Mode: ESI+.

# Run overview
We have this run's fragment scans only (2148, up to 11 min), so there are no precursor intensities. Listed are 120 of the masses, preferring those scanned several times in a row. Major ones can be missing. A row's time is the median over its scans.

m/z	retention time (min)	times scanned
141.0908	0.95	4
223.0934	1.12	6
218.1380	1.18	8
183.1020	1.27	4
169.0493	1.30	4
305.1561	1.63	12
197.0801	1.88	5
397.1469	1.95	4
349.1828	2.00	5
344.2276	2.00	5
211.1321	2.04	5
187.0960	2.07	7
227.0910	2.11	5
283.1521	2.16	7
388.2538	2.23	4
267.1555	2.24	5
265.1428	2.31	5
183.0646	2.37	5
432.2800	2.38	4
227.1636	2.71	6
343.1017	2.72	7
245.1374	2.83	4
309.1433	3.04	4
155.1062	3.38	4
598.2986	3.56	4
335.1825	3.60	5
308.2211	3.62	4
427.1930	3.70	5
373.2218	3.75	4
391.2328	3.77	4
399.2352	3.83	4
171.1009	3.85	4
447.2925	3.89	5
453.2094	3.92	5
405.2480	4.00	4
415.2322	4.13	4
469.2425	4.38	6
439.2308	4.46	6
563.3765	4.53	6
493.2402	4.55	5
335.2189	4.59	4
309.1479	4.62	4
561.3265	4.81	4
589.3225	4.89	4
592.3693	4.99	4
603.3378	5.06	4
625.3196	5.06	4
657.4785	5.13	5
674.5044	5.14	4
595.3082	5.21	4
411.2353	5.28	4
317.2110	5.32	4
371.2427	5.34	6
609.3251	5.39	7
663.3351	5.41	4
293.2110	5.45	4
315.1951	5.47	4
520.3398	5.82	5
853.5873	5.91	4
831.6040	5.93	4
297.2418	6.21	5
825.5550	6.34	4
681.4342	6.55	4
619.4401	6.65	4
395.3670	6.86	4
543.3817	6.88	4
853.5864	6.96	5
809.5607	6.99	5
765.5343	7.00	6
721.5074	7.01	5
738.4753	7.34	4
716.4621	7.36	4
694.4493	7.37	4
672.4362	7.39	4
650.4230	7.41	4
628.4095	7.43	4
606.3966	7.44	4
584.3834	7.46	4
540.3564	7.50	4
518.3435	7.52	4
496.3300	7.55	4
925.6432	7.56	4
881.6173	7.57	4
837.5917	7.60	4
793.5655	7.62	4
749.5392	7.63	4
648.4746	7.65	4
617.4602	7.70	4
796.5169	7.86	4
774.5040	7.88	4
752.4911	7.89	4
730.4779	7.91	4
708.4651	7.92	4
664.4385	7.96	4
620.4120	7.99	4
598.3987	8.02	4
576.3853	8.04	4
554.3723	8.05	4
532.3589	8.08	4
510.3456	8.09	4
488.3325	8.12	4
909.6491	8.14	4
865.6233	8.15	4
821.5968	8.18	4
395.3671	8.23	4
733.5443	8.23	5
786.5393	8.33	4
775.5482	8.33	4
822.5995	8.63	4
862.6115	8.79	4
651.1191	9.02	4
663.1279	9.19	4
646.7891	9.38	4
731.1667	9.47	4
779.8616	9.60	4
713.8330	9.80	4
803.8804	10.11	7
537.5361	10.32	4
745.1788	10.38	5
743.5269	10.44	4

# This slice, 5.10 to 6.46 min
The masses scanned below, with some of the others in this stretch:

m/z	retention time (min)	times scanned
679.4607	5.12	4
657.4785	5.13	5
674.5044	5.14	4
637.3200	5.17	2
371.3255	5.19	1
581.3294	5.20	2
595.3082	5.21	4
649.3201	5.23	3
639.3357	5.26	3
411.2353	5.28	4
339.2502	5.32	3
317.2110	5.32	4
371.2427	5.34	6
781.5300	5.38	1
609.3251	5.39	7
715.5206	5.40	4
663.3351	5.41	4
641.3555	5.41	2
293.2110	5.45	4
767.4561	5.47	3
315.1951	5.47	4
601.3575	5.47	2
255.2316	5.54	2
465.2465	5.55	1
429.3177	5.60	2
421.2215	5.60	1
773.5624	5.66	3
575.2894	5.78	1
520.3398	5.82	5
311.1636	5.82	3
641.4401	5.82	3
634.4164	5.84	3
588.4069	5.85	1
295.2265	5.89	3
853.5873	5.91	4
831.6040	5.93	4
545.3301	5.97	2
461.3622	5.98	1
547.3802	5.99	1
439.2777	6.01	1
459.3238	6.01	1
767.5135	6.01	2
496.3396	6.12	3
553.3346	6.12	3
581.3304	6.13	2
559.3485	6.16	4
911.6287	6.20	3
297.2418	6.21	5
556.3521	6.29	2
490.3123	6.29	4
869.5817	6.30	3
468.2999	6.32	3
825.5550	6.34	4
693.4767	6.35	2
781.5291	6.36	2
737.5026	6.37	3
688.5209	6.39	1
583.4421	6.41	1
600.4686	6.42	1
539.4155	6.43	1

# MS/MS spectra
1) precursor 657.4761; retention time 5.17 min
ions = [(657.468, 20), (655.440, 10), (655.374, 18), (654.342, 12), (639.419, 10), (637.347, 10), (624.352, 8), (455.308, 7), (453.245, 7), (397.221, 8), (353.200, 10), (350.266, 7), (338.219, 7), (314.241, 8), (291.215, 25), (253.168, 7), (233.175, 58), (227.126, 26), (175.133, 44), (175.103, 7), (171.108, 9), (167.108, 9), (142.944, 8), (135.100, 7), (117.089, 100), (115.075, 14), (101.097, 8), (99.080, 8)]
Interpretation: Composition C33H69O12+; not identified further. A better scan would help confirm this.

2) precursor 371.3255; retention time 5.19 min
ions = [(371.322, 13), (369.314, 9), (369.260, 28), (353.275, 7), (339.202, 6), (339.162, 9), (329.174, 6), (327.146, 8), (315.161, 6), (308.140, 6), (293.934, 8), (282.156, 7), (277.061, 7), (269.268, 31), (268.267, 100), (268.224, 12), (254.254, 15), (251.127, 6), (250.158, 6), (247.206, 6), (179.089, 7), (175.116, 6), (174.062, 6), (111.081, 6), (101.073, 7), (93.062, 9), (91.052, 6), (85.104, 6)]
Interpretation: Tentative composition C21H43N2O3+. A better scan would help confirm this. Some main peaks are unassigned, so the spectrum may be mixed.

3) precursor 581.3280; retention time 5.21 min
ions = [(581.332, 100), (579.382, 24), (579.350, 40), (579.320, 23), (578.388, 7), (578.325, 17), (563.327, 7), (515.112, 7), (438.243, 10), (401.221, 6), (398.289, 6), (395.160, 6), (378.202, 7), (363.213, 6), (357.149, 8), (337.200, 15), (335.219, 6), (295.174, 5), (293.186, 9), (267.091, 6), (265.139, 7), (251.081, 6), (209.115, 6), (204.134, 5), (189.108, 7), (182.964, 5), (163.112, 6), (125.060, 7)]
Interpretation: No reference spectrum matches. No formula scored well. Low-mass fragments fit 163.112 C11H15O+, 125.060 C7H9O2+.

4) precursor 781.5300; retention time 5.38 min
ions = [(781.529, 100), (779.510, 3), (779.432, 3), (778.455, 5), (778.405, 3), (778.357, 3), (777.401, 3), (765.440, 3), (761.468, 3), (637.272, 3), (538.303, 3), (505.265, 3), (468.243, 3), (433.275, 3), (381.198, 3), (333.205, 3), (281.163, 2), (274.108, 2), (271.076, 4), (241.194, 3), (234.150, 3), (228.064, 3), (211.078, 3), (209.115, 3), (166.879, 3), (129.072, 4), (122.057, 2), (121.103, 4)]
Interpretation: Tentative composition C38H78NaO14+. This ion alone may not settle the call.

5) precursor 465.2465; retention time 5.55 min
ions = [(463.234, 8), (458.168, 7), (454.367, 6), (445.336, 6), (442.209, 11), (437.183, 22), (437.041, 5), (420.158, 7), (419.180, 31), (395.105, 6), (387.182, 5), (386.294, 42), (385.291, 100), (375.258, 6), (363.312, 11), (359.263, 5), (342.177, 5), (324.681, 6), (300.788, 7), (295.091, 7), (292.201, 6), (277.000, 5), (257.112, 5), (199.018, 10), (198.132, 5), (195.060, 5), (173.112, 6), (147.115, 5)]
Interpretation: Tentative composition C20H42NaO8S+. A better scan would help confirm this. Some main peaks are unassigned, so the spectrum may be mixed.

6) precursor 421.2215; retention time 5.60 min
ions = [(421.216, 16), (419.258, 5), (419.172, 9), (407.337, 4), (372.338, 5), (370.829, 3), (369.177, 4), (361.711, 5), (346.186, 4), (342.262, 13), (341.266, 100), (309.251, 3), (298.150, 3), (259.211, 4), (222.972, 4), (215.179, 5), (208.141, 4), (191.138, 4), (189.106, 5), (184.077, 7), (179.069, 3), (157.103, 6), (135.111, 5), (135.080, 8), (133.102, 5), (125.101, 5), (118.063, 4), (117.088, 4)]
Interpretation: Likely formula C18H38O7S ([M+Na]+, ion C18H38NaO7S+). A better scan would help confirm this. Estimated probability 0.73.
Assigned peaks:
135.080 C9H11O+
215.179 C16H23+
341.266 C18H38NaO4+
Structure candidates for C18H38O7S [M+Na]+, most likely first:
2-[2-(2-dodecoxyethoxy)ethoxy]ethyl hydrogen sulfate, CCCCCCCCCCCCOCCOCCOCCOS(=O)(=O)O 0.40
other 0.60

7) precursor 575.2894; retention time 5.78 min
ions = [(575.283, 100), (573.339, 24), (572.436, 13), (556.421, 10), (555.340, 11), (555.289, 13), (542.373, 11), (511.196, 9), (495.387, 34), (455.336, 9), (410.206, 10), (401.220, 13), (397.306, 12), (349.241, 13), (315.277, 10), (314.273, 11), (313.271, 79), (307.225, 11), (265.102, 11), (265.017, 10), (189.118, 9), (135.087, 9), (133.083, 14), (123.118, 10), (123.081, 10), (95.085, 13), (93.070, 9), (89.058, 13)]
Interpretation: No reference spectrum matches. No formula scored well. Low-mass fragments fit 95.085 C7H11+, 93.070 C7H9+.

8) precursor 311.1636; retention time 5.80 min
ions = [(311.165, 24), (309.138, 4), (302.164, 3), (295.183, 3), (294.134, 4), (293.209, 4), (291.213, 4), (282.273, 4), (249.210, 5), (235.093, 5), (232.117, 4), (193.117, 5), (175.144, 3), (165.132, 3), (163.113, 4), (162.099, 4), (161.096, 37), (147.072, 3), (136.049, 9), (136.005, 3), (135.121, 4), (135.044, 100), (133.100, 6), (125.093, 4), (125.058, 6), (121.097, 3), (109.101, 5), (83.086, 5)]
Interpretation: [M+H]+ of C20H22O3; best candidate, uncertain: Avobenzone, COc1ccc(C(=O)CC(=O)c2ccc(C(C)(C)C)cc2)cc1. Estimated probability 0.58. Likely class: Linear 1,3-diarylpropanoids.
Assigned peaks:
83.086 C6H11+
109.101 C8H13+
125.058 C7H9O2+
133.100 C10H13+
135.044 C8H7O2+
161.096 C11H13O+
311.165 precursor
Structure candidates for C20H22O3 [M+H]+, most likely first:
Avobenzone, COc1ccc(C(=O)CC(=O)c2ccc(C(C)(C)C)cc2)cc1 0.58
other 0.42

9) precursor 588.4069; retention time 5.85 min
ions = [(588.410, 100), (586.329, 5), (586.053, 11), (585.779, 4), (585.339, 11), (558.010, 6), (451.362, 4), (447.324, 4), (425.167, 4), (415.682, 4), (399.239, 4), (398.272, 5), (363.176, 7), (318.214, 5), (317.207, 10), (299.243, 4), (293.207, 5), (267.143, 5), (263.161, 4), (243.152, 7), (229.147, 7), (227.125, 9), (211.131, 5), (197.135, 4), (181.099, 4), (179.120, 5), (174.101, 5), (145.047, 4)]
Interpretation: Tentative composition C30H55N5NaO5+. This ion alone may not settle the call. Estimated probability 0.72.
Assigned peaks:
145.047 C4H10NaO4+
174.101 C8H13N3Na+
211.131 C10H20NaO3+
227.125 C10H20NaO4+
263.161 C14H24NaO3+
299.243 C15H31N4O2+
318.214 C16H29N3NaO2+
363.176 C16H26N3NaO5+•
398.272 C17H37N5NaO4+
447.324 C29H41N3O+•
588.410 precursor

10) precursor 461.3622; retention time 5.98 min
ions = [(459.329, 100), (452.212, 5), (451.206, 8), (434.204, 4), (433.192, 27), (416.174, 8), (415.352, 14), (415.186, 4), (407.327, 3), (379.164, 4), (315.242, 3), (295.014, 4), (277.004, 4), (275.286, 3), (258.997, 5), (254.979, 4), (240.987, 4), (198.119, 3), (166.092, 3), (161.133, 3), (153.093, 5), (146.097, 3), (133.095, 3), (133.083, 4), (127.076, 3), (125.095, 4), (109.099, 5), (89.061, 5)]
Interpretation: Tentative composition C29H49O4+. Some main peaks are unassigned, so the spectrum may be mixed.

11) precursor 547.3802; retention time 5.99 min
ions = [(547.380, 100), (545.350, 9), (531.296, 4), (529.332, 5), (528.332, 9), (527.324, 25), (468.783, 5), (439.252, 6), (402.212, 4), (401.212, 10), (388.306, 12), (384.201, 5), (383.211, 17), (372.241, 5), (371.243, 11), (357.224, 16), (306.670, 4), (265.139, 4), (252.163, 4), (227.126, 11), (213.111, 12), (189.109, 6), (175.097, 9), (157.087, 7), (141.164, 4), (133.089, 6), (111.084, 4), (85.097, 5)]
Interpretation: Tentative composition C27H56NaO9+. This ion alone may not settle the call.

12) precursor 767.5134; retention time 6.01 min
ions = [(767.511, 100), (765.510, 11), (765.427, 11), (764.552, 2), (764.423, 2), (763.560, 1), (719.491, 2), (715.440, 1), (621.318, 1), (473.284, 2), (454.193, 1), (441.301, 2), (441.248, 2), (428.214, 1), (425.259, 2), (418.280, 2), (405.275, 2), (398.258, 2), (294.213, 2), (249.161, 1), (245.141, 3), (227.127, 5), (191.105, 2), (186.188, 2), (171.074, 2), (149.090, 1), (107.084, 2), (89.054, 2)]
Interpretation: Tentative composition C37H76NaO14+. This ion alone may not settle the call.

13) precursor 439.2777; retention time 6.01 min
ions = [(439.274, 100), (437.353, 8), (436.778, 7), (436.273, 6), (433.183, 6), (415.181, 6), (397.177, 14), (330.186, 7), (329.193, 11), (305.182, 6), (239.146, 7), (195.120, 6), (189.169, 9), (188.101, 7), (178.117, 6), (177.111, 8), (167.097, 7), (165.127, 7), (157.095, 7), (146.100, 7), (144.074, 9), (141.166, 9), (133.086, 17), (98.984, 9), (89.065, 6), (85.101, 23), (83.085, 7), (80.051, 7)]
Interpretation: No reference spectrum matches. No formula scored well. Low-mass fragments fit 85.101 C6H13+, 83.085 C6H11+.

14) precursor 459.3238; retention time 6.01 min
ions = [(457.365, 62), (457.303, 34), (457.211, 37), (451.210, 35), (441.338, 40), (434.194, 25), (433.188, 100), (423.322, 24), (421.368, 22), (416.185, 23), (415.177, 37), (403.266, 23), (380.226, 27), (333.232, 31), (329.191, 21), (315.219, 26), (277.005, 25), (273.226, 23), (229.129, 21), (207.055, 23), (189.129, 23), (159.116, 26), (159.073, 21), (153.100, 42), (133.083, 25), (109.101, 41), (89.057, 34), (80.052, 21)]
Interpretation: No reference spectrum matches. No formula scored well. Low-mass fragments fit 159.116 C12H15+, 109.101 C8H13+.

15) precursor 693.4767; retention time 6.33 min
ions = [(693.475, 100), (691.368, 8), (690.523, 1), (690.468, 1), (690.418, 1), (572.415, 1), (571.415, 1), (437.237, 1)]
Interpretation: Composition C34H70NaO12+; not identified further. This ion alone may not settle the call.

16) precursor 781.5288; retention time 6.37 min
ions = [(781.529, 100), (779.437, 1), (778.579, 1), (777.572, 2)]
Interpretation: Tentative composition C38H78NaO14+. This ion alone may not settle the call.

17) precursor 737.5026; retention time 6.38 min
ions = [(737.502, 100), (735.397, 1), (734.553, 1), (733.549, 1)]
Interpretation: Tentative composition C36H74NaO13+. A better scan would help confirm this.

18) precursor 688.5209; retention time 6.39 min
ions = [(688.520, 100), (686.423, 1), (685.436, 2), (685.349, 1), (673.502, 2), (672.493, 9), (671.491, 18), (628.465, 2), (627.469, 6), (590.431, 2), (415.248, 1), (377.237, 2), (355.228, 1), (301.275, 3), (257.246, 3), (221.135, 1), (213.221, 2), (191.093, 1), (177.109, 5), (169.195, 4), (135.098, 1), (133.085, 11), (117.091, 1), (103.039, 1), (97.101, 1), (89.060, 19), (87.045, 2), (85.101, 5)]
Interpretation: Likely formula C34H70O12 ([M+NH4]+, ion C34H74NO12+). Estimated probability 0.85. Likely class: Organooxygen compounds.
Assigned peaks:
85.101 C6H13+
89.060 C4H9O2+
97.101 C7H13+
103.039 C4H7O3+
117.091 C6H13O2+
133.085 C6H13O3+
169.195 C12H25+
213.221 C14H29O+
257.246 C16H33O2+
301.275 C21H35N+•
671.491 C34H71O12+
688.520 precursor
Structure candidates for C34H70O12 [M+NH4]+, most likely first:
CCCCCCCCCCCCOCCOCCOCCOCCOCCOCCOCCOCCOCCOCCOCCO 0.48
other 0.52

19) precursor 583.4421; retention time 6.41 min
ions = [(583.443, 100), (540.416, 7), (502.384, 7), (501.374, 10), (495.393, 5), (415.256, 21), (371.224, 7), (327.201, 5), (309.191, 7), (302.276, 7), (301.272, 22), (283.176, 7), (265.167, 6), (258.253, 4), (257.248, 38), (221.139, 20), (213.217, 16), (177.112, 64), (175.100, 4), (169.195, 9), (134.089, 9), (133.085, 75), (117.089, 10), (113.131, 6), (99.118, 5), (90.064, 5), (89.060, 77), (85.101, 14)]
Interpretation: [M+H]+ of C30H62O10; a weak lead is Polidocanol, CCCCCCCCCCCCOCCOCCOCCOCCOCCOCCOCCOCCOCCO or something close to it. A better scan would help confirm this. Estimated probability 0.54.
Assigned peaks:
85.101 C6H13+
89.060 C4H9O2+
113.131 C8H17+
133.085 C6H13O3+
169.195 C12H25+
177.112 C8H17O4+
257.248 C16H33O2+
301.272 C18H37O3+
309.191 C14H29O7+
327.201 C14H31O8+
583.443 precursor

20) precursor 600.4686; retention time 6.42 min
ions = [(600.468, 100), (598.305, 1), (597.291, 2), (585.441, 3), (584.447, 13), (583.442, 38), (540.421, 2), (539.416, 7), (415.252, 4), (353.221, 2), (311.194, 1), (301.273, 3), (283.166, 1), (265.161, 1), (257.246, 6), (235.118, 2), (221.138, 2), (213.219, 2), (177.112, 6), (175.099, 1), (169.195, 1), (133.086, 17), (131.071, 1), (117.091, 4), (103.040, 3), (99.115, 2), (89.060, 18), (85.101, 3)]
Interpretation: Comes out with scan 19, and together they fit one molecule, C30H62O10, as [M+H]+ there and [M+NH4]+ here. [M+NH4]+ of C30H62O10; a weak lead is Polidocanol, CCCCCCCCCCCCOCCOCCOCCOCCOCCOCCOCCOCCOCCO or something close to it. Estimated probability 0.55. Likely class: Organooxygen compounds.
Assigned peaks:
85.101 C6H13+
89.060 C4H9O2+
117.091 C6H13O2+
133.086 C6H13O3+
177.112 C8H17O4+
221.138 C10H21O5+
235.118 C10H19O6+
257.246 C16H33O2+
301.273 C18H37O3+
415.252 C18H39O10+
539.416 C28H59O9+
583.442 C30H63O10+
600.468 precursor

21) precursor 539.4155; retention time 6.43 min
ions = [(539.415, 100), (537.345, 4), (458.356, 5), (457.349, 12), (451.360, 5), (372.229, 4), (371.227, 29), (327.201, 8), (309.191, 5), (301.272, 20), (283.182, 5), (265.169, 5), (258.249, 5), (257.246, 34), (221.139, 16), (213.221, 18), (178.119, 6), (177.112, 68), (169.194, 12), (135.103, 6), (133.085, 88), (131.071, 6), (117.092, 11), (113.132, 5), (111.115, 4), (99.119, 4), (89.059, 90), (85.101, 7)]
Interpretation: [M+H]+ of C28H58O9; a weak lead is Octaethylene glycol monododecyl ether, CCCCCCCCCCCCOCCOCCOCCOCCOCCOCCOCCOCCO or something close to it. Estimated probability 0.51. Likely class: Organooxygen compounds.
Assigned peaks:
85.101 C6H13+
89.059 C4H9O2+
113.132 C8H17+
133.085 C6H13O3+
169.194 C12H25+
177.112 C8H17O4+
213.221 C14H29O+
257.246 C16H33O2+
301.272 C18H37O3+
327.201 C14H31O8+
371.227 C16H35O9+
451.360 C24H51O7+
457.349 C26H49O6+
539.415 precursor

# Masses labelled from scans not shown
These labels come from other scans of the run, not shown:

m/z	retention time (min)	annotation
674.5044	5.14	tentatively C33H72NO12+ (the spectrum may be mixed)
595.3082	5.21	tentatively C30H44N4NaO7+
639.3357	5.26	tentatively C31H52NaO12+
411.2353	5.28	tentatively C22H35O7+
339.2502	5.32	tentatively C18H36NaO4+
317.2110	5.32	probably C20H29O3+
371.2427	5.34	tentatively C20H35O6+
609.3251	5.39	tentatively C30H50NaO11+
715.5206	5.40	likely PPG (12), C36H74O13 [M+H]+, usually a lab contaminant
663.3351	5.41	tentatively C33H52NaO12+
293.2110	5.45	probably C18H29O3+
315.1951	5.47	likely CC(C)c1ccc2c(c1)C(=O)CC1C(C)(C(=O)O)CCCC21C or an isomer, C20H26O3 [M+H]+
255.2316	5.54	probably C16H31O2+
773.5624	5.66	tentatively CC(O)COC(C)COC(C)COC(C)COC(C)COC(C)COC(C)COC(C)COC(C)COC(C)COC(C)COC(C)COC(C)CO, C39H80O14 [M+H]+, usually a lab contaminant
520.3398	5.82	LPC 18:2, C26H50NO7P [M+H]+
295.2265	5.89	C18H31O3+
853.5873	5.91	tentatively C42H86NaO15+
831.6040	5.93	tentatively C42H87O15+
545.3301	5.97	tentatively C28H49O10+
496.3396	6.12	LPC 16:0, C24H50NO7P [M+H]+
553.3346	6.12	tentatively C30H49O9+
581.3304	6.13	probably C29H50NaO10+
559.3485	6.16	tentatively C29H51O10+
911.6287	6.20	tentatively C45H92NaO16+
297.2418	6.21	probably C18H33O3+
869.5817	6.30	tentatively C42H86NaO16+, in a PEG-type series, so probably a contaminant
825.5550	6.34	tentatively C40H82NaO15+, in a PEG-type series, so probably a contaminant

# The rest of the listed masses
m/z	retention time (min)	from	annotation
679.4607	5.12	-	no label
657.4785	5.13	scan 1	probably C33H69O12+
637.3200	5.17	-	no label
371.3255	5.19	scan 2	tentatively C21H43N2O3+ (the spectrum may be mixed)
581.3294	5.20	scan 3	no label
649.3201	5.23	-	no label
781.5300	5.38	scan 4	tentatively C38H78NaO14+
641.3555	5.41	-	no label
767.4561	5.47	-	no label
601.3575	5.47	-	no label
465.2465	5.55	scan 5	tentatively C20H42NaO8S+ (the spectrum may be mixed)
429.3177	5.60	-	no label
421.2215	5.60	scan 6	probably C18H38O7S [M+Na]+
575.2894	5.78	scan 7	no label
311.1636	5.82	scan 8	tentatively Avobenzone, C20H22O3 [M+H]+
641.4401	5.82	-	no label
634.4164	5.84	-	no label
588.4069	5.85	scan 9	tentatively C30H55N5NaO5+
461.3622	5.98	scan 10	tentatively C29H49O4+ (the spectrum may be mixed)
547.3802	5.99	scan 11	tentatively C27H56NaO9+
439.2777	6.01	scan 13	no label
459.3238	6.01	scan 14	no label
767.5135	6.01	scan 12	tentatively C37H76NaO14+
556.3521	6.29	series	probably a PEG-type polymer or detergent, one of a series 44.026 Da apart in neutral mass
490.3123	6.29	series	probably a PEG-type polymer or detergent, one of a series 44.026 Da apart in neutral mass
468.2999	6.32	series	probably a PEG-type polymer or detergent, one of a series 44.026 Da apart in neutral mass
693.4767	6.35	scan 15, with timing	probably [M+Na]+ of the molecule that gives 688.5209 (C34H70O12)
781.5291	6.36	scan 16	tentatively C38H78NaO14+, in a PEG-type series, so probably a contaminant
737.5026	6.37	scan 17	tentatively C36H74NaO13+, in a PEG-type series, so probably a contaminant
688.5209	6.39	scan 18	probably C34H70O12 [M+NH4]+
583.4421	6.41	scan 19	tentatively Polidocanol or an isomer, C30H62O10 [M+H]+, usually a lab contaminant
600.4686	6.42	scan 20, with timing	probably [M+NH4]+ of the molecule that gives 583.4421 (tentatively Polidocanol or an isomer), usually a lab contaminant
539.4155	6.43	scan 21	tentatively Octaethylene glycol monododecyl ether or an isomer, C28H58O9 [M+H]+, usually a lab contaminant

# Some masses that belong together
- At 6.39 min, 2 masses probably come from one molecule, C34H70O12: 688.5209 [M+NH4]+ and 693.4767 [M+Na]+.
- At 6.41 min, 2 masses probably come from one molecule, tentatively Polidocanol or an isomer (C30H62O10), usually a lab contaminant: 583.4421 [M+H]+ and 600.4686 [M+NH4]+.